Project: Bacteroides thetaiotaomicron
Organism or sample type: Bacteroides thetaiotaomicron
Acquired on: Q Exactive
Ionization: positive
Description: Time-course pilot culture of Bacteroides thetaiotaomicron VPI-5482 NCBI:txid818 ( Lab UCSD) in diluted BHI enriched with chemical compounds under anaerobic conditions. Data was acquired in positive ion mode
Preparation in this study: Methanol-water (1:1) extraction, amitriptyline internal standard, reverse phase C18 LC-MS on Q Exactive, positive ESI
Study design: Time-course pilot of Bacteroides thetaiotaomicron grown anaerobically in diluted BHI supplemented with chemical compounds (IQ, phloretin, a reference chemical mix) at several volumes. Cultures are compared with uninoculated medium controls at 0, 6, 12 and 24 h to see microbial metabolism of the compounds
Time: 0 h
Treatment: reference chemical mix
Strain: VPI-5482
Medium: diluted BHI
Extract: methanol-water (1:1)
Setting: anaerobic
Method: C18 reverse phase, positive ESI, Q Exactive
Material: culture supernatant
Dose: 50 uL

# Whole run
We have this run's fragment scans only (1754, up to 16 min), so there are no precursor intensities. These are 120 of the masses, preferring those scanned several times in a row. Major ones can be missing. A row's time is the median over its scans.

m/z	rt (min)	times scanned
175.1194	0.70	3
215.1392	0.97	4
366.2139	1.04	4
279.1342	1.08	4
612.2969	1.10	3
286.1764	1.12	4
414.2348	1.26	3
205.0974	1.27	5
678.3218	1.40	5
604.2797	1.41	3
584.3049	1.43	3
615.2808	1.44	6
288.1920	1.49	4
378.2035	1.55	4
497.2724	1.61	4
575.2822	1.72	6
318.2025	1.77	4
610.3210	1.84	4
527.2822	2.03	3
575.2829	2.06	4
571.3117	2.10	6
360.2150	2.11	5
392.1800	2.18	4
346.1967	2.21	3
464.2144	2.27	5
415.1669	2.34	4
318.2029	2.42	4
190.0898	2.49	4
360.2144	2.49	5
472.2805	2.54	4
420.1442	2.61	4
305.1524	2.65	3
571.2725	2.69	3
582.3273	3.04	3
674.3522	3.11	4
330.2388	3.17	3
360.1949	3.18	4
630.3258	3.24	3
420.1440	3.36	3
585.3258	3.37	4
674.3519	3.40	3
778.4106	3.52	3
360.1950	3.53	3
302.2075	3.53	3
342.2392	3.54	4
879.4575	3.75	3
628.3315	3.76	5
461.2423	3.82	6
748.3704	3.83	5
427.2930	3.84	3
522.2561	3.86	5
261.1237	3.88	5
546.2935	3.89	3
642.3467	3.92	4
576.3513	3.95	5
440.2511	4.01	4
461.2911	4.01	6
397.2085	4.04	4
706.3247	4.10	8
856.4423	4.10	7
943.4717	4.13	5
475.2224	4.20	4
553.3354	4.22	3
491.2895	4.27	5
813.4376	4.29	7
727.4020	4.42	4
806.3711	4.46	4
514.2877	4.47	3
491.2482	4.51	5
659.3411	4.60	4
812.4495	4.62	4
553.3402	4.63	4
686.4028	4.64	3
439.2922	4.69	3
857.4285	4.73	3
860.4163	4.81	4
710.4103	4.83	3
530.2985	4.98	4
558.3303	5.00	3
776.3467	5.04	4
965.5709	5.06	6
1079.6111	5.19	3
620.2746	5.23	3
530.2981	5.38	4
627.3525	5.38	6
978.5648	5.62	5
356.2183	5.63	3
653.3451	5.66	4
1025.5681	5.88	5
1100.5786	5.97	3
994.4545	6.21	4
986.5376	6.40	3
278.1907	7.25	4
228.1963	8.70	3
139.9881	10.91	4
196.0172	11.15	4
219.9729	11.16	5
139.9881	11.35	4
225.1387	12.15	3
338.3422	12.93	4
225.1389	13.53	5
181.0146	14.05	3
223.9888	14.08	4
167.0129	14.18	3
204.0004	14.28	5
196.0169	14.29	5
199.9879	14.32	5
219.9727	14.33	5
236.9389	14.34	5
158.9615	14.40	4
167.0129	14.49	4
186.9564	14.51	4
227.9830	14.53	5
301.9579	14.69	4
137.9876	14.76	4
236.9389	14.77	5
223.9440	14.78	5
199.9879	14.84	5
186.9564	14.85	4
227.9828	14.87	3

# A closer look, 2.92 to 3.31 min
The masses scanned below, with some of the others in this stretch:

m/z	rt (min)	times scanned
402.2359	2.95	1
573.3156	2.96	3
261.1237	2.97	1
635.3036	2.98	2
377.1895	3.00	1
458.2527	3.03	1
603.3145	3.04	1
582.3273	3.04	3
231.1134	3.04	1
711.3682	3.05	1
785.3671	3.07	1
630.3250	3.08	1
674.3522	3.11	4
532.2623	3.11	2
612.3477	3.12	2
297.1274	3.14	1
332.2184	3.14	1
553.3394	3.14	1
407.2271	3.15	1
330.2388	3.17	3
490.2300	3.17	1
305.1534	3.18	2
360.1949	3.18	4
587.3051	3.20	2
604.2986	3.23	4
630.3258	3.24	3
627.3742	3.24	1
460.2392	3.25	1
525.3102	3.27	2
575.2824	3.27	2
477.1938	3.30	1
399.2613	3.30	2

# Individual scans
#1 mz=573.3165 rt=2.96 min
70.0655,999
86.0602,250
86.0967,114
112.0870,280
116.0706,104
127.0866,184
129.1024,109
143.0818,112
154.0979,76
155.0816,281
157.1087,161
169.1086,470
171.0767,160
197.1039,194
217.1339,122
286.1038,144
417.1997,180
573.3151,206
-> [M+H]+ of C27H40N8O6; a weak lead is NC(N)=NCCCC(N)C(=O)NCC(=O)N1CCCC1C(=O)NC(Cc1ccccc1)C(=O)N1CCCC1C(=O)O or something close to it.
Annotated peaks:
- 70.0655: C4H8N+
- 86.0602: C4H8NO+
- 86.0967: C5H12N+
- 112.0870: C5H10N3+
- 116.0706: C5H10NO2+
- 127.0866: C6H11N2O+
- 129.1024: C6H13N2O+
- 143.0818: C6H11N2O2+
- 154.0979: C7H12N3O+
- 155.0816: C7H11N2O2+
- 157.1087: C6H13N4O+
- 169.1086: C7H13N4O+
- 171.0767: C7H11N2O3+
- 197.1039: C8H13N4O2+
- 217.1339: C13H17N2O+
- 417.1997: C18H25N8O4+ (C9H16O2 lost)
- 573.3151: C27H41N8O6+ (precursor)
Ranked candidates for C27H40N8O6 [M+H]+:
- NC(N)=NCCCC(N)C(=O)NCC(=O)N1CCCC1C(=O)NC(Cc1ccccc1)C(=O)N1CCCC1C(=O)O, p=42%
- something else, p=58%

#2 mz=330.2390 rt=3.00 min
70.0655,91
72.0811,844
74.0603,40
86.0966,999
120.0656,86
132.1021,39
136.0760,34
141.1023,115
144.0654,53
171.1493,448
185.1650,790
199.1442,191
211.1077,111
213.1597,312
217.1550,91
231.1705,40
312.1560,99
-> [M+H]+ of C16H31N3O4; a weak lead is Val-Val-Ile, CCC(C)C(NC(=O)C(NC(=O)C(N)C(C)C)C(C)C)C(=O)O or something close to it. Likely class: Polypeptides.
Annotated peaks:
- 70.0655: C4H8N+
- 72.0811: C4H10N+
- 86.0966: C5H12N+
- 120.0656: C4H10NO3+
- 141.1023: C7H13N2O+ (C9H19NO3 lost)
- 144.0654: C6H10NO3+ (C10H22N2O lost)
- 171.1493: C9H19N2O+ (C7H13NO3 lost)
- 185.1650: C10H21N2O+ (C6H11NO3 lost)
- 199.1442: C10H19N2O2+ (C6H13NO2 lost)
- 213.1597: C11H21N2O2+ (C5H11NO2 lost)
- 217.1550: C10H21N2O3+ (C6H11NO lost)
- 231.1705: C11H23N2O3+ (C5H9NO lost)
Ranked candidates for C16H31N3O4 [M+H]+:
- Val-Val-Ile, CCC(C)C(NC(=O)C(NC(=O)C(N)C(C)C)C(C)C)C(=O)O, p=21%
- Val-Ile-Val, CCC(C)C(NC(=O)C(N)C(C)C)C(=O)NC(C(=O)O)C(C)C, p=13%
- something else, p=66%

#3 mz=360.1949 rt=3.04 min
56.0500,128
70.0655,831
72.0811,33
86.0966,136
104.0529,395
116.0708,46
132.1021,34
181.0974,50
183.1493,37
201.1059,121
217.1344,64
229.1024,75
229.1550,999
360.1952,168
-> Likely formula C16H29N3O4S ([M+H]+, ion C16H30N3O4S+). Likely class: Carboxylic acids and derivatives.
Annotated peaks:
- 56.0500: C3H6N+
- 70.0655: C4H8N+
- 86.0966: C5H12N+
- 104.0529: C4H10NS+
- 116.0708: C5H10NO2+
- 181.0974: C9H13N2O2+ (C7H17NO2S lost)
- 201.1059: C9H17N2OS+ (C7H13NO3 lost)
- 217.1344: C13H17N2O+
- 229.1550: C11H21N2O3+ (C5H9NOS lost)
- 360.1952: C16H30N3O4S+ (precursor)
Ranked candidates for C16H29N3O4S [M+H]+:
- Met-Pro-Leu, CSCCC(N)C(=O)N1CCCC1C(=O)NC(CC(C)C)C(=O)O, p=20%
- Met-Pro-Ile, CCC(C)C(NC(=O)C1CCCN1C(=O)C(N)CCSC)C(=O)O, p=17%
- something else, p=63%

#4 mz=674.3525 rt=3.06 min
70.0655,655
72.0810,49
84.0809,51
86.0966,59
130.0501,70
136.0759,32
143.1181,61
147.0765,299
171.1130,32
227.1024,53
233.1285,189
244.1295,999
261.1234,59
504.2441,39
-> [M+H]+ of C32H47N7O9; a weak lead is CC(N)C(=O)NC(C(=O)N1CCCC1C(=O)NC(Cc1ccc(O)cc1)C(=O)N1CCCC1C(=O)NC(CCC(N)=O)C(=O)O)C(C)C or something close to it. Likely class: Carboxylic acids and derivatives.
Annotated peaks:
- 70.0655: C4H8N+
- 72.0810: C4H10N+
- 84.0809: C5H10N+
- 86.0966: C5H12N+
- 130.0501: C5H8NO3+
- 143.1181: C7H15N2O+
- 147.0765: C5H11N2O3+
- 227.1024: C10H15N2O4+
- 233.1285: C13H17N2O2+
- 244.1295: C10H18N3O4+
- 261.1234: C14H17N2O3+

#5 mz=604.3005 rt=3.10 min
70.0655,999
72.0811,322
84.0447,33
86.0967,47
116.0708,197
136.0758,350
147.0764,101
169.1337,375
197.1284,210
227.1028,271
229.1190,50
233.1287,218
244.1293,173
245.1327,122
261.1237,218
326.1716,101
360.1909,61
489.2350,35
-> [M+H]+ of C29H41N5O9; a weak lead is beta-casochemotide-1, CC(C)C(NC(=O)C1CCCN1C(=O)C(N)Cc1ccc(O)cc1)C(=O)NC(CCC(=O)O)C(=O)N1CCCC1C(=O)O or something close to it. A better scan would help confirm this.
Annotated peaks:
- 70.0655: C4H8N+
- 72.0811: C4H10N+
- 86.0967: C5H12N+
- 116.0708: C5H10NO2+
- 136.0758: C8H10NO+
- 147.0764: C5H11N2O3+
- 169.1337: C9H17N2O+
- 197.1284: C10H17N2O2+
- 227.1028: C10H15N2O4+
- 229.1190: C10H17N2O4+
- 233.1287: C13H17N2O2+
- 244.1293: C10H18N3O4+
- 245.1327: C19H17+
- 261.1237: C14H17N2O3+
- 326.1716: C15H24N3O5+
- 360.1909: C19H26N3O4+

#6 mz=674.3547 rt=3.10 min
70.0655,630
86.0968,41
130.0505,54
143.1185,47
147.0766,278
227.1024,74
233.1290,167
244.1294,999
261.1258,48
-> [M+H]+ of C32H47N7O9; a weak lead is CC(N)C(=O)NC(C(=O)N1CCCC1C(=O)NC(Cc1ccc(O)cc1)C(=O)N1CCCC1C(=O)NC(CCC(N)=O)C(=O)O)C(C)C or something close to it. Likely class: Carboxylic acids and derivatives.
Annotated peaks:
- 70.0655: C4H8N+
- 86.0968: C5H12N+
- 130.0505: C5H8NO3+
- 143.1185: C7H15N2O+
- 147.0766: C5H11N2O3+
- 227.1024: C10H15N2O4+
- 233.1290: C13H17N2O2+
- 244.1294: C10H18N3O4+

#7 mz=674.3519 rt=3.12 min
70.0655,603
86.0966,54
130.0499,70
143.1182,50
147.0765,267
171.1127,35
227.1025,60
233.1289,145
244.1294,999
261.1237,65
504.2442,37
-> [M+H]+ of C32H47N7O9; a weak lead is CC(N)C(=O)NC(C(=O)N1CCCC1C(=O)NC(Cc1ccc(O)cc1)C(=O)N1CCCC1C(=O)NC(CCC(N)=O)C(=O)O)C(C)C or something close to it. Likely class: Carboxylic acids and derivatives.
Annotated peaks:
- 70.0655: C4H8N+
- 86.0966: C5H12N+
- 130.0499: C5H8NO3+
- 143.1182: C7H15N2O+
- 147.0765: C5H11N2O3+
- 227.1025: C10H15N2O4+
- 233.1289: C13H17N2O2+
- 244.1294: C10H18N3O4+
- 261.1237: C14H17N2O3+

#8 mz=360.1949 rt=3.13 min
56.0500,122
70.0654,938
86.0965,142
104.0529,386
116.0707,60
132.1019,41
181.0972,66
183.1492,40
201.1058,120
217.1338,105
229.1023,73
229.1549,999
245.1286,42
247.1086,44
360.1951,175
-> Likely formula C16H29N3O4S ([M+H]+, ion C16H30N3O4S+). Likely class: Carboxylic acids and derivatives.
Annotated peaks:
- 56.0500: C3H6N+
- 70.0654: C4H8N+
- 86.0965: C5H12N+
- 104.0529: C4H10NS+
- 116.0707: C5H10NO2+
- 132.1019: C6H14NO2+
- 181.0972: C9H13N2O2+ (C7H17NO2S lost)
- 183.1492: C10H19N2O+ (C6H11NO3S lost)
- 201.1058: C9H17N2OS+ (C7H13NO3 lost)
- 217.1338: C13H17N2O+
- 229.1549: C11H21N2O3+ (C5H9NOS lost)
- 245.1286: C14H17N2O2+
- 360.1951: C16H30N3O4S+ (precursor)
Ranked candidates for C16H29N3O4S [M+H]+:
- Met-Pro-Leu, CSCCC(N)C(=O)N1CCCC1C(=O)NC(CC(C)C)C(=O)O, p=20%
- Met-Pro-Ile, CCC(C)C(NC(=O)C1CCCN1C(=O)C(N)CCSC)C(=O)O, p=17%
- something else, p=63%

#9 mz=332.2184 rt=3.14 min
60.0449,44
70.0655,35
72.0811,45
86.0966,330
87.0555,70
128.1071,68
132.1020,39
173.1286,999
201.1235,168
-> Likely formula C15H29N3O5 ([M+H]+, ion C15H30N3O5+). Likely class: Carboxylic acids and derivatives.
Annotated peaks:
- 60.0449: C2H6NO+
- 72.0811: C4H10N+
- 86.0966: C5H12N+
- 87.0555: C3H7N2O+
- 128.1071: C7H14NO+
- 173.1286: C8H17N2O2+ (C7H13NO3 lost)
- 201.1235: C9H17N2O3+ (C6H13NO2 lost)
Ranked candidates for C15H29N3O5 [M+H]+:
- Ser-Ile-Ile, CCC(C)C(NC(=O)C(NC(=O)C(N)CO)C(C)CC)C(=O)O, p=16%
- Ser-Ile-Leu, CCC(C)C(NC(=O)C(N)CO)C(=O)NC(CC(C)C)C(=O)O, p=10%
- Ser-Leu-Leu, CC(C)CC(NC(=O)C(CC(C)C)NC(=O)C(N)CO)C(=O)O, p=4%
- Ser-Leu-Ile, CCC(C)C(NC(=O)C(CC(C)C)NC(=O)C(N)CO)C(=O)O, p=4%
- something else, p=66%

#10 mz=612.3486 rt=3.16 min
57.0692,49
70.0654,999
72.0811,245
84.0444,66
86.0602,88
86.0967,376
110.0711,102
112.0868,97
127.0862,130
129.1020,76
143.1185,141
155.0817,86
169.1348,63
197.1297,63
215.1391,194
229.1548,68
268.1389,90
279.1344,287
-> Ion formula probably C26H46N9O8+. A better scan would help confirm this.
Annotated peaks:
- 57.0692: C4H9+
- 70.0654: C4H8N+
- 72.0811: C4H10N+
- 84.0444: C4H6NO+
- 86.0602: C4H8NO+
- 86.0967: C5H12N+
- 110.0711: C5H8N3+
- 112.0868: C5H10N3+
- 127.0862: C6H11N2O+
- 129.1020: C6H13N2O+
- 143.1185: C7H15N2O+
- 155.0817: C7H11N2O2+
- 215.1391: C10H19N2O3+
- 229.1548: C11H21N2O3+
- 268.1389: C10H22NO7+

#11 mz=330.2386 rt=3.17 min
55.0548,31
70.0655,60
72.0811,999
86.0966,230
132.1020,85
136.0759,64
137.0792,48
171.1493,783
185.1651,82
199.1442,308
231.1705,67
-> Likely formula C16H31N3O4 ([M+H]+, ion C16H32N3O4+).
Annotated peaks:
- 70.0655: C4H8N+
- 72.0811: C4H10N+
- 86.0966: C5H12N+
- 132.1020: C6H14NO2+ (C10H18N2O2 lost)
- 136.0759: C8H10NO+
- 171.1493: C9H19N2O+ (C7H13NO3 lost)
- 185.1651: C10H21N2O+ (C6H11NO3 lost)
- 199.1442: C10H19N2O2+ (C6H13NO2 lost)
- 231.1705: C11H23N2O3+ (C5H9NO lost)
Ranked candidates for C16H31N3O4 [M+H]+:
- Val-Val-Leu, CC(C)CC(NC(=O)C(NC(=O)C(N)C(C)C)C(C)C)C(=O)O, p=29%
- Val-Val-Ile, CCC(C)C(NC(=O)C(NC(=O)C(N)C(C)C)C(C)C)C(=O)O, p=18%
- something else, p=53%

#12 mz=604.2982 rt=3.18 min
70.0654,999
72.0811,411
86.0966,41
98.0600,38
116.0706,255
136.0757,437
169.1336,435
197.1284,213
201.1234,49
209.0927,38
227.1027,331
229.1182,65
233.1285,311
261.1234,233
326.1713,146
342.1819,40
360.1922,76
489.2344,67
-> Likely beta-casochemotide-1, CC(C)C(NC(=O)C1CCCN1C(=O)C(N)Cc1ccc(O)cc1)C(=O)NC(CCC(=O)O)C(=O)N1CCCC1C(=O)O or a close isomer (C29H41N5O9, [M+H]+). Likely class: Polypeptides.
Annotated peaks:
- 70.0654: C4H8N+
- 72.0811: C4H10N+
- 86.0966: C5H12N+
- 116.0706: C5H10NO2+
- 136.0757: C8H10NO+
- 169.1336: C9H17N2O+
- 197.1284: C10H17N2O2+
- 201.1234: C9H17N2O3+
- 227.1027: C10H15N2O4+
- 229.1182: C10H17N2O4+
- 233.1285: C13H17N2O2+
- 261.1234: C14H17N2O3+
- 326.1713: C15H24N3O5+
- 342.1819: C19H24N3O3+
- 360.1922: C19H26N3O4+
- 489.2344: C24H33N4O7+ (C5H9NO2 lost)

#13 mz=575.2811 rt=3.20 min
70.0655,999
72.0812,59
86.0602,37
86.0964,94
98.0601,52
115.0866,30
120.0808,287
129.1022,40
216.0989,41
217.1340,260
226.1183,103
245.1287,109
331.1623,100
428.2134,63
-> Likely NC(=O)CCC(NC(=O)C1CCCN1C(=O)C1CCCN1C(=O)C(N)Cc1ccccc1)C(=O)NC(CO)C(=O)O or a close isomer (C27H38N6O8, [M+H]+). Likely class: Polypeptides.
Annotated peaks:
- 70.0655: C4H8N+
- 72.0812: C4H10N+
- 86.0964: C5H12N+
- 98.0601: C5H8NO+
- 120.0808: C8H10N+
- 216.0989: C8H14N3O4+
- 217.1340: C13H17N2O+
- 226.1183: C10H16N3O3+
- 245.1287: C14H17N2O2+
- 331.1623: C13H23N4O6+
- 428.2134: C18H30N5O7+ (C9H9NO lost)

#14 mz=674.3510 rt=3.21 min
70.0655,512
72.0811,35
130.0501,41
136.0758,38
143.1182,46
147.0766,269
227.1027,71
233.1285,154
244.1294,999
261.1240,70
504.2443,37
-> [M+H]+ of C32H47N7O9; a weak lead is CC(N)C(=O)NC(C(=O)N1CCCC1C(=O)NC(Cc1ccc(O)cc1)C(=O)N1CCCC1C(=O)NC(CCC(N)=O)C(=O)O)C(C)C or something close to it. Likely class: Carboxylic acids and derivatives.
Annotated peaks:
- 70.0655: C4H8N+
- 130.0501: C5H8NO3+
- 143.1182: C7H15N2O+
- 147.0766: C5H11N2O3+
- 227.1027: C10H15N2O4+
- 233.1285: C13H17N2O2+
- 244.1294: C10H18N3O4+
- 261.1240: C14H17N2O3+

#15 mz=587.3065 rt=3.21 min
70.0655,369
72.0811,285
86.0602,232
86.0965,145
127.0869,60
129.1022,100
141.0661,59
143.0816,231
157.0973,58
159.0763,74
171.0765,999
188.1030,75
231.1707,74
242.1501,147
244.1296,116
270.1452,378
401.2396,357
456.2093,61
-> Ion formula probably C25H43N6O10+.
Annotated peaks:
- 70.0655: C4H8N+
- 72.0811: C4H10N+
- 86.0602: C4H8NO+
- 86.0965: C5H12N+
- 127.0869: C6H11N2O+
- 129.1022: C6H13N2O+
- 141.0661: C6H9N2O2+
- 143.0816: C6H11N2O2+
- 157.0973: C7H13N2O2+
- 159.0763: C6H11N2O3+
- 171.0765: C7H11N2O3+
- 188.1030: C7H14N3O3+
- 231.1707: C11H23N2O3+
- 242.1501: C11H20N3O3+
- 244.1296: C10H18N3O4+
- 270.1452: C12H20N3O4+
- 456.2093: C19H30N5O8+ (C6H13NO2 lost)

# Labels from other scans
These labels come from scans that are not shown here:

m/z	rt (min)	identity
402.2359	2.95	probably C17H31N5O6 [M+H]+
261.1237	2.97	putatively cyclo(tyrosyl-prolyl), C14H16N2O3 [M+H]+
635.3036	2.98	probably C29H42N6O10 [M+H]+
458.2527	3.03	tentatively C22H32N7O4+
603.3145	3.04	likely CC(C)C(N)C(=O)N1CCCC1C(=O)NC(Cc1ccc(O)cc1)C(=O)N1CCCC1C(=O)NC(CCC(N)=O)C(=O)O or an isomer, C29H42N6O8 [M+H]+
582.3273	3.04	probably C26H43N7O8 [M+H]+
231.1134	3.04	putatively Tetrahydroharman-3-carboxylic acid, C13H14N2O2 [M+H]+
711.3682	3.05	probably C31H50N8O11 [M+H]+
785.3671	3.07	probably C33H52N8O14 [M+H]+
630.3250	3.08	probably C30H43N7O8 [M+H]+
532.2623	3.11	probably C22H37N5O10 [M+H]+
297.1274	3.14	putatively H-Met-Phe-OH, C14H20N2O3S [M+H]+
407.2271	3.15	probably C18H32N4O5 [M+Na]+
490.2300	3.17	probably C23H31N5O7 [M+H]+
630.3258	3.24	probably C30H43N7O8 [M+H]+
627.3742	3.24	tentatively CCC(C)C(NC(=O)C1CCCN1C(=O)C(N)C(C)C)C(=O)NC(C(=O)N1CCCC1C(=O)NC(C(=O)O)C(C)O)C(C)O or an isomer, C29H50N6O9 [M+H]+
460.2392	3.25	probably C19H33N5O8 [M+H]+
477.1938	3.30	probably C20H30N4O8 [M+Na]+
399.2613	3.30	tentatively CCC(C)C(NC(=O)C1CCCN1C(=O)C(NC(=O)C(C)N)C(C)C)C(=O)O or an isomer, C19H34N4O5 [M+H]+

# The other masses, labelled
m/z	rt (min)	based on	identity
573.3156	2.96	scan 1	tentatively NC(N)=NCCCC(N)C(=O)NCC(=O)N1CCCC1C(=O)NC(Cc1ccccc1)C(=O)N1CCCC1C(=O)O or an isomer, C27H40N8O6 [M+H]+
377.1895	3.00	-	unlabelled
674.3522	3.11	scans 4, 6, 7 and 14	tentatively CC(N)C(=O)NC(C(=O)N1CCCC1C(=O)NC(Cc1ccc(O)cc1)C(=O)N1CCCC1C(=O)NC(CCC(N)=O)C(=O)O)C(C)C or an isomer, C32H47N7O9 [M+H]+
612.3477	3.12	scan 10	tentatively C26H46N9O8+
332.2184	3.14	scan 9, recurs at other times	probably C15H29N3O5 [M+H]+ (perhaps background, or a peak's tail)
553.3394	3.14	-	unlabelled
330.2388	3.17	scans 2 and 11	tentatively Val-Val-Ile or an isomer, C16H31N3O4 [M+H]+
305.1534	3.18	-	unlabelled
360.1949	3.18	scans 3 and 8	probably C16H29N3O4S [M+H]+
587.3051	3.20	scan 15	tentatively C25H43N6O10+
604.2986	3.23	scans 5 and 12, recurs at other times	likely beta-casochemotide-1 or an isomer, C29H41N5O9 [M+H]+ (perhaps background, or a peak's tail)
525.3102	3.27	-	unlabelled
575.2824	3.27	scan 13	likely NC(=O)CCC(NC(=O)C1CCCN1C(=O)C1CCCN1C(=O)C(N)Cc1ccccc1)C(=O)NC(CO)C(=O)O or an isomer, C27H38N6O8 [M+H]+